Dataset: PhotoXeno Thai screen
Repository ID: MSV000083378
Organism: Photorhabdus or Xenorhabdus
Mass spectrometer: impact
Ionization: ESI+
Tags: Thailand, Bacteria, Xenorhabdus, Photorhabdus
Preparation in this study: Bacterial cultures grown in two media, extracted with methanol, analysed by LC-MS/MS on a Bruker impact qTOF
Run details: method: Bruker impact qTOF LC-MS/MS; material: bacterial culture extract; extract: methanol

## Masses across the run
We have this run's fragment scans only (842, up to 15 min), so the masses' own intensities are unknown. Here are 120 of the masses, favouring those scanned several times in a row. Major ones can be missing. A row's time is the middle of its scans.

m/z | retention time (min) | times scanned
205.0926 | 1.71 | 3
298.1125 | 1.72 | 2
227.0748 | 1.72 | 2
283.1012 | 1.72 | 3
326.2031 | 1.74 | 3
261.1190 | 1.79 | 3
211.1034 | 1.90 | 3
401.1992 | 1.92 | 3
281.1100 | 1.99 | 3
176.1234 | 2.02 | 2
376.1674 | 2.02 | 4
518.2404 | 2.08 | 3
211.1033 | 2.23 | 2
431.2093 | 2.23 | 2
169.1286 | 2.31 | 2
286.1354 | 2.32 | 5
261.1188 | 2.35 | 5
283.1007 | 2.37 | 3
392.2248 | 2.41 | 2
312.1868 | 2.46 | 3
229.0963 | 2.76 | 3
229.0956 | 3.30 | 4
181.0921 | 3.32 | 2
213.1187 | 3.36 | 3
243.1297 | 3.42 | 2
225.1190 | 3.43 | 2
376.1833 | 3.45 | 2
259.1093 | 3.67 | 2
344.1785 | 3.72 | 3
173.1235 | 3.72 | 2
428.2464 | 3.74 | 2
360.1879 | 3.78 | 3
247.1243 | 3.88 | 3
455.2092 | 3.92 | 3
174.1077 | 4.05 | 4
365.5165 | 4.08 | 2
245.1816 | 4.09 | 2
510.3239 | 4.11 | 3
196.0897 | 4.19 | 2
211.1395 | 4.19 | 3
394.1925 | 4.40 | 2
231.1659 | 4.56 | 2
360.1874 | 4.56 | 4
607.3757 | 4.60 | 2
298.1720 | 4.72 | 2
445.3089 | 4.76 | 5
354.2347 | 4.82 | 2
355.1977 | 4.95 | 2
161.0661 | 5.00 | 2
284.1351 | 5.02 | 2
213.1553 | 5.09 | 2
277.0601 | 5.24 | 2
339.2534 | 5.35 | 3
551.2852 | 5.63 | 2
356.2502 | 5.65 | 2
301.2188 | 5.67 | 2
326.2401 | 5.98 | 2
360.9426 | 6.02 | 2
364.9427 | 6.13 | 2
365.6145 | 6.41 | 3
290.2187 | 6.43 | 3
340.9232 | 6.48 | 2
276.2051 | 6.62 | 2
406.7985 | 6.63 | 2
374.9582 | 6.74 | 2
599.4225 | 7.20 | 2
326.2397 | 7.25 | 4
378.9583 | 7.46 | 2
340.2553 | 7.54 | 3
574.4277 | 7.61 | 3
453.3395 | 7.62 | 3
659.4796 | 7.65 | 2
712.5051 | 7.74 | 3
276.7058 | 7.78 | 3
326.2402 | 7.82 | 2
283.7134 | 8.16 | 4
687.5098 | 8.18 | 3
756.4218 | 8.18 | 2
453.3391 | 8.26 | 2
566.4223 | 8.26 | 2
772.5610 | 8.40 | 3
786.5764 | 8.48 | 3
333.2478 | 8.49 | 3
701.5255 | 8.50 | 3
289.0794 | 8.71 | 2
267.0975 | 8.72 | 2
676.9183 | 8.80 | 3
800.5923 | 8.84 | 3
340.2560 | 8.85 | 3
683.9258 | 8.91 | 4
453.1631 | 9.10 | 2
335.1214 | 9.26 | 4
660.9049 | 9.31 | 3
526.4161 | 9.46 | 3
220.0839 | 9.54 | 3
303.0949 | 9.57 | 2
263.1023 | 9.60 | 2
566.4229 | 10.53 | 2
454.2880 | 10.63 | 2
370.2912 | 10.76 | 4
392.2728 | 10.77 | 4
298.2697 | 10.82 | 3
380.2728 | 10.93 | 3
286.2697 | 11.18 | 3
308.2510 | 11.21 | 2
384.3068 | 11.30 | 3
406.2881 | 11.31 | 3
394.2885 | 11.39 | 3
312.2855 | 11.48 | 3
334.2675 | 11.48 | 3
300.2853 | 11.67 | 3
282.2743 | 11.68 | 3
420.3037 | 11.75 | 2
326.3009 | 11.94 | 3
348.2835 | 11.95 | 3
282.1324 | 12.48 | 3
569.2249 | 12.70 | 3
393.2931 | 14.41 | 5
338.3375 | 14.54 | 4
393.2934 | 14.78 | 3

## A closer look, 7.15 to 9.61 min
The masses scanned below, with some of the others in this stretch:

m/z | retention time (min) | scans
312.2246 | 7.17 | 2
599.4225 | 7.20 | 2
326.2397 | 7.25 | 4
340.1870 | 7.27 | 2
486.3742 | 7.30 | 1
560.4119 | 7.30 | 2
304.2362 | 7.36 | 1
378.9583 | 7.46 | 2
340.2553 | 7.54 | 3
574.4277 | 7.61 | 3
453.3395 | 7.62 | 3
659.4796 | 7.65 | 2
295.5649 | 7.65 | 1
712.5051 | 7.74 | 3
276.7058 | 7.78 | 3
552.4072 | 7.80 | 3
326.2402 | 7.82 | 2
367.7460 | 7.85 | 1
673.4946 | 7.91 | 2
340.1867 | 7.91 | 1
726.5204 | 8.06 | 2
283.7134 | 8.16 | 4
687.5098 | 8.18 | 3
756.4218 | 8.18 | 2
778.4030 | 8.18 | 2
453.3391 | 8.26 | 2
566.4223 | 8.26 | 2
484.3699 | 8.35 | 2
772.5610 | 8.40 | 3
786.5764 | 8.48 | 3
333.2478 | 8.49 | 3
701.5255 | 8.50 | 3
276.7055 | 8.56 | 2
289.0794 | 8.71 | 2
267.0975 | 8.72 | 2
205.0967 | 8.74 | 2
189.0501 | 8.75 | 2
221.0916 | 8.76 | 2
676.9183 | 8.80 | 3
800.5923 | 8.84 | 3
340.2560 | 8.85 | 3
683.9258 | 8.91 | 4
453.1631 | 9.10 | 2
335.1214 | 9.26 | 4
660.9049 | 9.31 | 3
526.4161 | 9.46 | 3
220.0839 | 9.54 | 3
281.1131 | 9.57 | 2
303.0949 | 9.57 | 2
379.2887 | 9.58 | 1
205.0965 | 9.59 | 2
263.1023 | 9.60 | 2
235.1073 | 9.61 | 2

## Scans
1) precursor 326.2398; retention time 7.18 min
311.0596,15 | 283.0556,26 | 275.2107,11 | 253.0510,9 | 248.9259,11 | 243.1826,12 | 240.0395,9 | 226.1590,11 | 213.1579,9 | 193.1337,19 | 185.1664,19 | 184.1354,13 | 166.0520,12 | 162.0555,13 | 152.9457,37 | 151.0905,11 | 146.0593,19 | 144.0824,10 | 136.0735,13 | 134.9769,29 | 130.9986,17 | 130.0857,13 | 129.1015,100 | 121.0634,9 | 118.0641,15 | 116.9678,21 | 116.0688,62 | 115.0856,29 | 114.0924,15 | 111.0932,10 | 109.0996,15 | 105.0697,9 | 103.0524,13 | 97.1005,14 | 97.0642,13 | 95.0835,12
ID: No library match. No formula scored well. Small ions: 116.0688 C5H10NO2+, 115.0856 C5H11N2O+, 114.0924 C6H12NO+, 97.1005 C7H13+.

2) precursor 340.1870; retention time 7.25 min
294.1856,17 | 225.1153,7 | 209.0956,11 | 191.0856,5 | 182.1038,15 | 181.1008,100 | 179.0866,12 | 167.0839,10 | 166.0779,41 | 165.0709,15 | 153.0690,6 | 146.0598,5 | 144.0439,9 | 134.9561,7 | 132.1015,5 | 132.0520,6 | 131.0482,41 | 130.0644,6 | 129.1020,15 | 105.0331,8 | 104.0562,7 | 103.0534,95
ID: Best ion formula, uncertain: C21H26NO3+.
Annotated peaks: 294.1856 C20H24NO+ loss of CH2O2; 209.0956 C15H13O+; 191.0856 C15H11+; 181.1008 C14H13+; 179.0866 C14H11+; 153.0690 C12H9+; 146.0598 C9H8NO+; 144.0439 C9H6NO+; 132.1015 C6H14NO2+; 131.0482 C9H7O+; 130.0644 C9H8N+; 105.0331 C7H5O+; 103.0534 C8H7+

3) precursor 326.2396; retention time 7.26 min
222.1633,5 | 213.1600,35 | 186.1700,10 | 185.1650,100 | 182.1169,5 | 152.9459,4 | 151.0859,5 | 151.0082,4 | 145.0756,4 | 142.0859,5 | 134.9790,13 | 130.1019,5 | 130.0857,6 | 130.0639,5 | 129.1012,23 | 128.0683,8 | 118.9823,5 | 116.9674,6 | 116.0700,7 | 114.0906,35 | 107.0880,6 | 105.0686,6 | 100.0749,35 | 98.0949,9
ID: Best ion formula, uncertain: C17H32N3O3+. Possibly formed in the source.
Annotated peaks: 185.1650 C10H21N2O+; 182.1169 C10H16NO2+; 151.0859 C8H11N2O+; 145.0756 C9H9N2+; 142.0859 C7H12NO2+; 130.0857 C6H12NO2+; 130.0639 C9H8N+; 128.0683 C6H10NO2+; 116.0700 C5H10NO2+; 114.0906 C6H12NO+; 105.0686 C8H9+; 100.0749 C5H10NO+; 98.0949 C6H12N+

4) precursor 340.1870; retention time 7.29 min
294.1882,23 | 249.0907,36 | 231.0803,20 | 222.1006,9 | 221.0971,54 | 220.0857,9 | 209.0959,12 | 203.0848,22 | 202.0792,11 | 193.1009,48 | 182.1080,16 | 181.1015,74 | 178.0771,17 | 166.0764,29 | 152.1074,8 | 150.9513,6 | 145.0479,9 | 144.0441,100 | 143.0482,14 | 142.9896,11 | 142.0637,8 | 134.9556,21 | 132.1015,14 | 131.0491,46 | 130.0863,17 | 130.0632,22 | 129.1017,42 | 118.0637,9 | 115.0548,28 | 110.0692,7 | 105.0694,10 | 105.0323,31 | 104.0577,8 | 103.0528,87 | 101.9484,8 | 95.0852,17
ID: Best ion formula, uncertain: C21H26NO3+. A better scan would help confirm this.
Annotated peaks: 221.0971 C16H13O+; 209.0959 C15H13O+; 193.1009 C15H13+; 181.1015 C14H13+; 152.1074 C9H14NO+; 144.0441 C9H6NO+; 143.0482 C10H7O+; 142.0637 C10H8N+; 132.1015 C6H14NO2+; 131.0491 C9H7O+; 130.0863 C6H12NO2+; 130.0632 C9H8N+; 118.0637 C8H8N+; 115.0548 C9H7+; 105.0694 C8H9+; 105.0323 C7H5O+; 103.0528 C8H7+; 95.0852 C7H11+

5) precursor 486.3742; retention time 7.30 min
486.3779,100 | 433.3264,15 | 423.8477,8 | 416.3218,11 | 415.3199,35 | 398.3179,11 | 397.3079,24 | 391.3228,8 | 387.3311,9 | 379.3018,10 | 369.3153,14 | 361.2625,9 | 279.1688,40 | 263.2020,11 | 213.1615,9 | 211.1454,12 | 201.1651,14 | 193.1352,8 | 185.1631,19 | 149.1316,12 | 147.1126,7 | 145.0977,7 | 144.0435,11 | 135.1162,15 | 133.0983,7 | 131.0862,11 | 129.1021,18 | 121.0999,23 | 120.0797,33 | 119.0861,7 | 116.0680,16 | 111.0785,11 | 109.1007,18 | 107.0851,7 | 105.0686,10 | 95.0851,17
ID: Best ion formula, uncertain: C27H52NO6+. A better scan would help confirm this.
Annotated peaks: 486.3779 C27H52NO6+ precursor; 433.3264 C27H45O4+ loss of 2 H2O + NH3; 415.3199 C27H43O3+; 397.3079 C27H41O2+; 391.3228 C25H43O3+; 379.3018 C20H43O6+; 369.3153 C26H41O+; 263.2020 C17H27O2+; 213.1615 C16H21+; 211.1454 C16H19+; 149.1316 C11H17+; 144.0435 C9H6NO+; 135.1162 C10H15+; 131.0862 C10H11+; 121.0999 C9H13+; 120.0797 C8H10N+; 119.0861 C9H11+; 116.0680 C5H10NO2+; 111.0785 C7H11O+; 109.1007 C8H13+; 107.0851 C8H11+; 105.0686 C8H9+; 95.0851 C7H11+

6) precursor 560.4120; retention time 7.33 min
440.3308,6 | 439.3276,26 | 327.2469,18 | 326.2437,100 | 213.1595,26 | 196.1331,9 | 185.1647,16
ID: Tentatively CNC(C(=O)NC(C(=O)N(C)C(C(=O)N(C)C(C(=O)NCCc1ccccc1)C(C)C)C(C)C)C(C)C)C(C)C or a related isomer (C31H53N5O4, [M+H]+). Class: Carboxylic acids and derivatives.
Annotated peaks: 213.1595 C11H21N2O2+; 196.1331 C11H18NO2+; 185.1647 C10H21N2O+

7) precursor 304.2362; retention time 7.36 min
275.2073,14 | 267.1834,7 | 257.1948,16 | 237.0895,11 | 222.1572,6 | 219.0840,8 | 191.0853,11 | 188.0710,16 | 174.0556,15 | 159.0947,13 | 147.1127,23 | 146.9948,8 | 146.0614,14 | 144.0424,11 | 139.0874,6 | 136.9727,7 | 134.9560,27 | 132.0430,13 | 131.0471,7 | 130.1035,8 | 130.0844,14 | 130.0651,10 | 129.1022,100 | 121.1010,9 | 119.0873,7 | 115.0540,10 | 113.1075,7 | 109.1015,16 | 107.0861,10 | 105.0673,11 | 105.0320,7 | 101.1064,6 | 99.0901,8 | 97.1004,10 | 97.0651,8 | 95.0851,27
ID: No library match. Formula candidates: C18H30N3O+, score 0.12. Small ions: 139.0874 C7H11N2O+, 121.1010 C9H13+, 113.1075 C6H13N2+, 109.1015 C8H13+, 107.0861 C8H11+, 101.1064 C5H13N2+, 99.0901 C5H11N2+, 97.1004 C7H13+.

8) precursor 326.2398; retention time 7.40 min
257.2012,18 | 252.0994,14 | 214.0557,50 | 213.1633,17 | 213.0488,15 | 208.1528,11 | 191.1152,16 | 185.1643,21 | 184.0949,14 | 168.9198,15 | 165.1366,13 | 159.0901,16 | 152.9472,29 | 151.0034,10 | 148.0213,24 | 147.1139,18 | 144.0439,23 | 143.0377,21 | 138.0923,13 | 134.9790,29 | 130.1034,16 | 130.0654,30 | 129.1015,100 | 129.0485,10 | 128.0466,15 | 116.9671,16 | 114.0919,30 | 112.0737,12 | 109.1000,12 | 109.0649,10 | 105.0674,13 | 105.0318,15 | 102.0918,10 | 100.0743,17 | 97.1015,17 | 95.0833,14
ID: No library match. No formula scored well. Small ions: 97.1015 C7H13+.

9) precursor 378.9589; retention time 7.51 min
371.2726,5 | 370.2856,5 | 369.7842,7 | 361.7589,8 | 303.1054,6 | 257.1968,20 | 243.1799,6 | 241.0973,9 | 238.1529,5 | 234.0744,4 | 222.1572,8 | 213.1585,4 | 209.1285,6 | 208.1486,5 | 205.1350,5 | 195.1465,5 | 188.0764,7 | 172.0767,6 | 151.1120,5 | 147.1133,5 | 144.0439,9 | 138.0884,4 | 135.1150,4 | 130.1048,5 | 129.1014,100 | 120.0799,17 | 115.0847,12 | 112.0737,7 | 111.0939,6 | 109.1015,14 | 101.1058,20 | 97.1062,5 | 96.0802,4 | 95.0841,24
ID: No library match. Formula candidates: C13H14BrCl2N2O2+, score 0.11. Small ions: 115.0847 C5H11N2O+, 109.1015 C8H13+, 101.1058 C5H13N2+.

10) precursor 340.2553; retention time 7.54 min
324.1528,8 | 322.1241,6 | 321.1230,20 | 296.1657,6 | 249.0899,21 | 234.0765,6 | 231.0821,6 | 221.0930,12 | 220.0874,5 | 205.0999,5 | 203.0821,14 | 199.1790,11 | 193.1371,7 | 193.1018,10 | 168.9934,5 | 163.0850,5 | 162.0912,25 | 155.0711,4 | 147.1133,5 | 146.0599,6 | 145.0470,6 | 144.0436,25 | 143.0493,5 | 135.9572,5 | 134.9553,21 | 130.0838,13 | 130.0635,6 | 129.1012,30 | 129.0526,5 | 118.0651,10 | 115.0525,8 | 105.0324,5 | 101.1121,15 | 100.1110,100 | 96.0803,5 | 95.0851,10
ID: Best ion formula, uncertain: C18H34N3O3+. Possibly formed in the source.
Annotated peaks: 199.1790 C11H23N2O+; 163.0850 C9H11N2O+; 162.0912 C10H12NO+; 155.0711 C8H11O3+; 147.1133 C6H15N2O2+; 146.0599 C9H8NO+; 144.0436 C9H6NO+; 143.0493 C10H7O+; 130.0838 C6H12NO2+; 130.0635 C9H8N+; 118.0651 C8H8N+; 115.0525 C9H7+; 105.0324 C7H5O+; 100.1110 C6H14N+; 96.0803 C6H10N+; 95.0851 C7H11+

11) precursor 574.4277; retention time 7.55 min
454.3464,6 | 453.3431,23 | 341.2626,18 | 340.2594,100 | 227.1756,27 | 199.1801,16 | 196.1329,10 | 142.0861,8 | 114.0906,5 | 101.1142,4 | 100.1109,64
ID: Ion C32H56N5O4+, likely [M+H]+ of C32H55N5O4; structure open.
Annotated peaks: 199.1801 C11H23N2O+; 196.1329 C11H18NO2+; 142.0861 C7H12NO2+; 114.0906 C6H12NO+; 100.1109 C6H14N+
Structure candidates for C32H55N5O4 [M+H]+, most likely first: CC(C)C(NC(=O)C(C(C)C)N(C)C)C(=O)N(C)C(C(=O)N(C)C(C(=O)NCCc1ccccc1)C(C)C)C(C)C (in silico): 13%; Rhabdopeptide 2, CNC(C(=O)N(C)C(CC(C)C)C(=O)NC(C(=O)N(C)C(C(=O)NCCc1ccccc1)C(C)C)C(C)C)C(C)C: 12%; Rhabdopeptide 1, CNC(CC(C)C)C(=O)N(C)C(C(=O)NC(C(=O)N(C)C(C(=O)NCCc1ccccc1)C(C)C)C(C)C)C(C)C: 10%; CNC(CC(C)C)C(=O)NC(C(=O)N(C)C(C(=O)N(C)C(C(=O)NCCc1ccccc1)C(C)C)C(C)C)C(C)C: 8%; something else: 57%

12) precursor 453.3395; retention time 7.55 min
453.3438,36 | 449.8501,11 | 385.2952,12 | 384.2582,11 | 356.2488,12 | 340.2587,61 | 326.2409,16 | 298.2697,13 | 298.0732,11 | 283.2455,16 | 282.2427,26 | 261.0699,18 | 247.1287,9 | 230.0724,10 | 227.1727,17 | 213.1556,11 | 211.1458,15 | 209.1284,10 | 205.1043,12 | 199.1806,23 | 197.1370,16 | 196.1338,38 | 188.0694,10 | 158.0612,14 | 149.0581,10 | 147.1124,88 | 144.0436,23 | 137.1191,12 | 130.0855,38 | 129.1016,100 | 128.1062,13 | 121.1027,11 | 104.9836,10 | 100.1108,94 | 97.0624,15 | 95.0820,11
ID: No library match. Formula candidates: C24H45N4O4+, score 0.08. Small ions: 100.1108 C6H14N+.

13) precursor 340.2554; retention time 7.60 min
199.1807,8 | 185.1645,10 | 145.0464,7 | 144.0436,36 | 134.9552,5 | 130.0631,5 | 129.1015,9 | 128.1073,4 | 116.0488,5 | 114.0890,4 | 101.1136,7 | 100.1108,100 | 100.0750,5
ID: Best ion formula, uncertain: C18H34N3O3+. Possibly formed in the source.
Annotated peaks: 199.1807 C11H23N2O+; 185.1645 C10H21N2O+; 144.0436 C9H6NO+; 130.0631 C9H8N+; 128.1073 C7H14NO+; 116.0488 C8H6N+; 114.0890 C6H12NO+; 100.1108 C6H14N+; 100.0750 C5H10NO+

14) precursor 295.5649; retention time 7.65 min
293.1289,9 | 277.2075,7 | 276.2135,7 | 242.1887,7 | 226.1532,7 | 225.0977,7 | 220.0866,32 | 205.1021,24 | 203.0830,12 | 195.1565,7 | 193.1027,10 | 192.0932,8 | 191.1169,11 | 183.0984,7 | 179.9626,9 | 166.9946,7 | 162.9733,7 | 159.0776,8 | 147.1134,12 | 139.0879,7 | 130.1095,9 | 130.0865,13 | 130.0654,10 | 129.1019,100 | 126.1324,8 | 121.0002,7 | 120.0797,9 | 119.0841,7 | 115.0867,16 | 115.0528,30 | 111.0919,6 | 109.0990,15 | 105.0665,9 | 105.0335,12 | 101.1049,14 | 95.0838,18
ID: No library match. No formula scored well.

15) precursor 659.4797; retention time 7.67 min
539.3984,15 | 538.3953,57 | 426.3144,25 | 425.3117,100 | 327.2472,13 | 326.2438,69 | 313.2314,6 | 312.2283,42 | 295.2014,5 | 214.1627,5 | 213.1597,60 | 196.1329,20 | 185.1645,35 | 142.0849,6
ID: Ion C36H63N6O5+, likely [M+H]+ of C36H62N6O5; structure open.
Annotated peaks: 213.1597 C11H21N2O2+; 196.1329 C11H18NO2+; 185.1645 C10H21N2O+; 142.0849 C7H12NO2+
Structure candidates for C36H62N6O5 [M+H]+, most likely first: Rhabdopeptide N, CNC(C(=O)NC(C(=O)N(C)C(C(=O)NC(C(=O)N(C)C(C(=O)NCCc1ccccc1)C(C)C)C(C)C)C(C)C)C(C)C)C(C)C: 18%; CC(C)C(N)C(=O)N(C)C(C(=O)NC(C(=O)N(C)C(C(=O)N(C)C(C(=O)NCCc1ccccc1)C(C)C)C(C)C)C(C)C)C(C)C (in silico): 12%; Rhabdopeptide L, CNC(C(=O)NC(C(=O)NC(C(=O)N(C)C(C(=O)N(C)C(C(=O)NCCc1ccccc1)C(C)C)C(C)C)C(C)C)C(C)C)C(C)C: 7%; Rhabdopeptide M, CNC(C(=O)NC(C(=O)N(C)C(C(=O)N(C)C(C(=O)NC(C(=O)NCCc1ccccc1)C(C)C)C(C)C)C(C)C)C(C)C)C(C)C: 3%; something else: 60%

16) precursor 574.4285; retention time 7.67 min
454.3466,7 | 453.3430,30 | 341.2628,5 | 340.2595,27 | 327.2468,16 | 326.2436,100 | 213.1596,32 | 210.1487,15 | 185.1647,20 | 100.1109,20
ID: Ion C32H56N5O4+, likely [M+H]+ of C32H55N5O4; structure open. Class: Carboxylic acids and derivatives.
Annotated peaks: 213.1596 C11H21N2O2+; 210.1487 C12H20NO2+; 185.1647 C10H21N2O+; 100.1109 C6H14N+
Structure candidates for C32H55N5O4 [M+H]+, most likely first: CNC(C(=O)NC(C(=O)N(C)C(C(=O)N(C)C(CC(C)C)C(=O)NCCc1ccccc1)C(C)C)C(C)C)C(C)C (in silico): 11%; Rhabdopeptide 1, CNC(CC(C)C)C(=O)N(C)C(C(=O)NC(C(=O)N(C)C(C(=O)NCCc1ccccc1)C(C)C)C(C)C)C(C)C: 10%; CCC(C)C(C(=O)NCCc1ccccc1)N(C)C(=O)C(C(C)C)N(C)C(=O)C(NC(=O)C(NC)C(C)C)C(C)C (in silico): 4%; CNC(CC(C)C)C(=O)NC(C(=O)N(C)C(C(=O)N(C)C(C(=O)NCCc1ccccc1)C(C)C)C(C)C)C(C)C: 3%; something else: 72%

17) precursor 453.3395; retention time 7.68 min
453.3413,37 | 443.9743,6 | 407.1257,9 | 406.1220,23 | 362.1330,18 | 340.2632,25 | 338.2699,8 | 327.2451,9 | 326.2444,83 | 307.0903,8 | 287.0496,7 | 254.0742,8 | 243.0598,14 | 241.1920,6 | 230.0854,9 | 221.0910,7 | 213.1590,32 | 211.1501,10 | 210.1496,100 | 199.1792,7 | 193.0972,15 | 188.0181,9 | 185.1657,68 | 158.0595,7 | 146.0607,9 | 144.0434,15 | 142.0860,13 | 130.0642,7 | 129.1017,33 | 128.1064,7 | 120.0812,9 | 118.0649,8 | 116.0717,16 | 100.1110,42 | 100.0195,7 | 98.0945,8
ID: Best ion formula, uncertain: C24H45N4O4+.
Annotated peaks: 453.3413 C24H45N4O4+ precursor; 340.2632 C23H34NO+; 221.0910 C11H13N2O3+; 213.1590 C11H21N2O2+; 210.1496 C12H20NO2+; 199.1792 C11H23N2O+; 193.0972 C10H13N2O2+; 185.1657 C10H21N2O+; 158.0595 C10H8NO+; 146.0607 C9H8NO+; 144.0434 C9H6NO+; 142.0860 C7H12NO2+; 130.0642 C9H8N+; 128.1064 C7H14NO+; 120.0812 C8H10N+; 118.0649 C8H8N+; 116.0717 C5H10NO2+; 100.1110 C6H14N+; 98.0945 C6H12N+

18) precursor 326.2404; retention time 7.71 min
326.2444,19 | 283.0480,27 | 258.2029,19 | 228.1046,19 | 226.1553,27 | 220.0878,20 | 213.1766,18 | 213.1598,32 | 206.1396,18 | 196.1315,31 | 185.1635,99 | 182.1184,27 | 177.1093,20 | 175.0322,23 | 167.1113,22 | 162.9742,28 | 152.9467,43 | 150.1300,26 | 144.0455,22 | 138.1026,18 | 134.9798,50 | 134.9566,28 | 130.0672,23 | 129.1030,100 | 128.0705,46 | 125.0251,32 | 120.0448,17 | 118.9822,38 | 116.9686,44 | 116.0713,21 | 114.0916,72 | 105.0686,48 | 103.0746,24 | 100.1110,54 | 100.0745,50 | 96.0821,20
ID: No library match. Formula candidates: C17H32N3O3+, score 0.18. Small ions: 116.0713 C5H10NO2+, 100.1110 C6H14N+, 96.0821 C6H10N+.

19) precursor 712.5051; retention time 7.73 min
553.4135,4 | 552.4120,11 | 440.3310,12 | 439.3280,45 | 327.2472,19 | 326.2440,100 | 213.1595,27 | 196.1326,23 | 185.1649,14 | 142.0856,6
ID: Tentatively Rhabdopeptide J, CNC(C(=O)NC(C(=O)N(C)C(C(=O)N(C)C(C(=O)N(C)C(C(=O)NCCc1c[nH]c2ccccc12)C(C)C)C(C)C)C(C)C)C(C)C)C(C)C or a related isomer (C39H65N7O5, [M+H]+). Class: Carboxylic acids and derivatives.
Annotated peaks: 213.1595 C11H21N2O2+; 196.1326 C11H18NO2+; 185.1649 C10H21N2O+; 142.0856 C7H12NO2+
Structure candidates for C39H65N7O5 [M+H]+, most likely first: Rhabdopeptide J, CNC(C(=O)NC(C(=O)N(C)C(C(=O)N(C)C(C(=O)N(C)C(C(=O)NCCc1c[nH]c2ccccc12)C(C)C)C(C)C)C(C)C)C(C)C)C(C)C: 37%; CC(C)C(N)C(=O)N(C)C(C(=O)N(C)C(C(=O)N(C)C(C(=O)N(C)C(C(=O)NCCc1c[nH]c2ccccc12)C(C)C)C(C)C)C(C)C)C(C)C (in silico): 3%; something else: 60%

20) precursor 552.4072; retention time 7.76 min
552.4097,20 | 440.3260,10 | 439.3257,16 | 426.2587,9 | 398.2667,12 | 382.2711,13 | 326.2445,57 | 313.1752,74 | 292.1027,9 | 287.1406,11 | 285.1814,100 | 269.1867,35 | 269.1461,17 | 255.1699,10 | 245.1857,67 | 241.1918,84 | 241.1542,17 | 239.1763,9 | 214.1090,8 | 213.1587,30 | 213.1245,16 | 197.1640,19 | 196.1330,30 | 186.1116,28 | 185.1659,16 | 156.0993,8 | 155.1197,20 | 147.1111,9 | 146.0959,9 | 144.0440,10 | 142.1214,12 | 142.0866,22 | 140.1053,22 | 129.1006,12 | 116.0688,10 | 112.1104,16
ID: The ion is C29H54N5O5+. This ion alone may not settle the call.
Annotated peaks: 552.4097 C29H54N5O5+ precursor; 440.3260 C27H42N3O2+; 398.2667 C20H36N3O5+; 382.2711 C20H36N3O4+; 326.2445 C17H32N3O3+; 313.1752 C15H25N2O5+; 269.1461 C13H21N2O4+; 241.1542 C12H21N2O3+; 213.1587 C11H21N2O2+; 197.1640 C11H21N2O+; 196.1330 C11H18NO2+; 186.1116 C9H16NO3+; 185.1659 C10H21N2O+; 147.1111 C6H15N2O2+; 146.0959 C10H12N+; 144.0440 C9H6NO+; 142.1214 C8H16NO+; 142.0866 C7H12NO2+; 140.1053 C8H14NO+; 116.0688 C5H10NO2+; 112.1104 C7H14N+

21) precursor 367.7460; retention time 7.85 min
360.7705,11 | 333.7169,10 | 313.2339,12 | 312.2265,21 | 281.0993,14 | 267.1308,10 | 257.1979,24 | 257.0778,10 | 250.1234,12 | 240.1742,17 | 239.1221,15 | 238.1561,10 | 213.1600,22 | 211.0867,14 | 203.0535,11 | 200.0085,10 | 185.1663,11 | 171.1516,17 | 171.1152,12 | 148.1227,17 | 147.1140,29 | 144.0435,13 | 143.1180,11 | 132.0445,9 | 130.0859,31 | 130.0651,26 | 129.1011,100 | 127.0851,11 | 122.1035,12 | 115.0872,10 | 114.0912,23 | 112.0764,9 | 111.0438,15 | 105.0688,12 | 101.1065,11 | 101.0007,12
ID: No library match. No formula scored well. Small ions: 115.0872 C5H11N2O+, 101.1065 C5H13N2+.

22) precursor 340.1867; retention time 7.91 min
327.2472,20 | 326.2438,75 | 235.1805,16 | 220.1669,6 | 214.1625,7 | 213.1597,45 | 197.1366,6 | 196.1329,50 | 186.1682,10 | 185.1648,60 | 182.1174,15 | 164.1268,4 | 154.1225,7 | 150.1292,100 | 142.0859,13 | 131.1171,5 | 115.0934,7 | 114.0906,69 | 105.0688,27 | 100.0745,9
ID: Best ion formula, uncertain: C21H26NO3+. A better scan would help confirm this. Much of the strong signal is not assigned to this ion.

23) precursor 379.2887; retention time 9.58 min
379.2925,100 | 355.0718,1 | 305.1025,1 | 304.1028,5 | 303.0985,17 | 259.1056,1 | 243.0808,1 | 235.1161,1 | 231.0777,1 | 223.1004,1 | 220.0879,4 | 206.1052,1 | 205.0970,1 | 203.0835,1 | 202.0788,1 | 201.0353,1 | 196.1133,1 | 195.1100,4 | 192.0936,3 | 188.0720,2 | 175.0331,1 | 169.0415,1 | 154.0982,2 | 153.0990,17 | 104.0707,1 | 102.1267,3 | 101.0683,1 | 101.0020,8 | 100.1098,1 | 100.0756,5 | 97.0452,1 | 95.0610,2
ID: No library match. No formula scored well. Small ions: 104.0707 C4H10NO2+, 102.1267 C6H16N+, 100.1098 C6H14N+, 95.0610 C5H7N2+.

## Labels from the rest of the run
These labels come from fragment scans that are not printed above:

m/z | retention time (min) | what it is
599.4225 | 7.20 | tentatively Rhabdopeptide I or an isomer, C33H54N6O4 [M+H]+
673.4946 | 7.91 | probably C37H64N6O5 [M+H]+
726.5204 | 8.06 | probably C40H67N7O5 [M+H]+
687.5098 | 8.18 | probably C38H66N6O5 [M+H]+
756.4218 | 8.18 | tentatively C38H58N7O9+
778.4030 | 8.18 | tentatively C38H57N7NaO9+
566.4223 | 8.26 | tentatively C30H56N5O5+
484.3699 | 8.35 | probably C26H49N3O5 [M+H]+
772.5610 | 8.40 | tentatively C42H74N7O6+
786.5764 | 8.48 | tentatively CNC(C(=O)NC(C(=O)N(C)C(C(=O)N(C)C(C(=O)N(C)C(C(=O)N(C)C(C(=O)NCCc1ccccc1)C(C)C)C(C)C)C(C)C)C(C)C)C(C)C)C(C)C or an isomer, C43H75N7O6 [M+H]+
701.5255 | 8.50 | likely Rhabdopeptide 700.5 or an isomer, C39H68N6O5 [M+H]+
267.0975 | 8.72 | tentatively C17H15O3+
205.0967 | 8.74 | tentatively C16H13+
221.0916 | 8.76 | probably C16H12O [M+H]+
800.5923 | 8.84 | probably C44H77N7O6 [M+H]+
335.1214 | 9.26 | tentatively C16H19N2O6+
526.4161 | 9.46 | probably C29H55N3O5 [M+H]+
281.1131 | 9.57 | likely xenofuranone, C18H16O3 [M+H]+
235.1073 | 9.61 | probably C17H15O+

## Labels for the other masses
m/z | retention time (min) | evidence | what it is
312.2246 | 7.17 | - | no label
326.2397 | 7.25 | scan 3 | tentatively C17H32N3O3+
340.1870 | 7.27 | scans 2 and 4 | tentatively C21H26NO3+
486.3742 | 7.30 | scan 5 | tentatively C27H52NO6+
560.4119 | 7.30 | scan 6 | tentatively CNC(C(=O)NC(C(=O)N(C)C(C(=O)N(C)C(C(=O)NCCc1ccccc1)C(C)C)C(C)C)C(C)C)C(C)C or an isomer, C31H53N5O4 [M+H]+
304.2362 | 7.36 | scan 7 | no label
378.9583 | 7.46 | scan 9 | no label
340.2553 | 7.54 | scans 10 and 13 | tentatively C18H34N3O3+
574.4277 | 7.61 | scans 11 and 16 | probably C32H55N5O4 [M+H]+
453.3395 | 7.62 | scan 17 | tentatively C24H45N4O4+
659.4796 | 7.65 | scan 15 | probably C36H62N6O5 [M+H]+
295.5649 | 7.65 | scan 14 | no label
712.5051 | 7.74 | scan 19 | tentatively Rhabdopeptide J or an isomer, C39H65N7O5 [M+H]+
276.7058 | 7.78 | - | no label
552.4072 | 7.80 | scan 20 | probably C29H54N5O5+
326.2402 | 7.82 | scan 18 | no label
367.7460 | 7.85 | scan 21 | no label
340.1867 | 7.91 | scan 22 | tentatively C21H26NO3+ (the spectrum may be mixed)
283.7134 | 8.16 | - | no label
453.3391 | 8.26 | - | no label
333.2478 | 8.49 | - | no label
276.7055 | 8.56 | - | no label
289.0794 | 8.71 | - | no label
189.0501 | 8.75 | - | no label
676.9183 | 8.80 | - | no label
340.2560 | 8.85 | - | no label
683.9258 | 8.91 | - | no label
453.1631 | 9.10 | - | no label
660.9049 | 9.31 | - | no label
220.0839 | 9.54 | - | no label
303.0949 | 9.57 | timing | probably [M+Na]+ of the molecule that gives 281.1131 (likely xenofuranone)
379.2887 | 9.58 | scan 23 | no label
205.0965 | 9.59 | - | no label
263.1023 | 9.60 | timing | probably [M+H-H2O]+ of the molecule that gives 281.1131 (likely xenofuranone)

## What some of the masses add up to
- At 9.57 min, 3 masses probably come from one molecule, likely xenofuranone (C18H16O3): 281.1131 [M+H]+, 303.0949 [M+Na]+ and 263.1023 [M+H-H2O]+.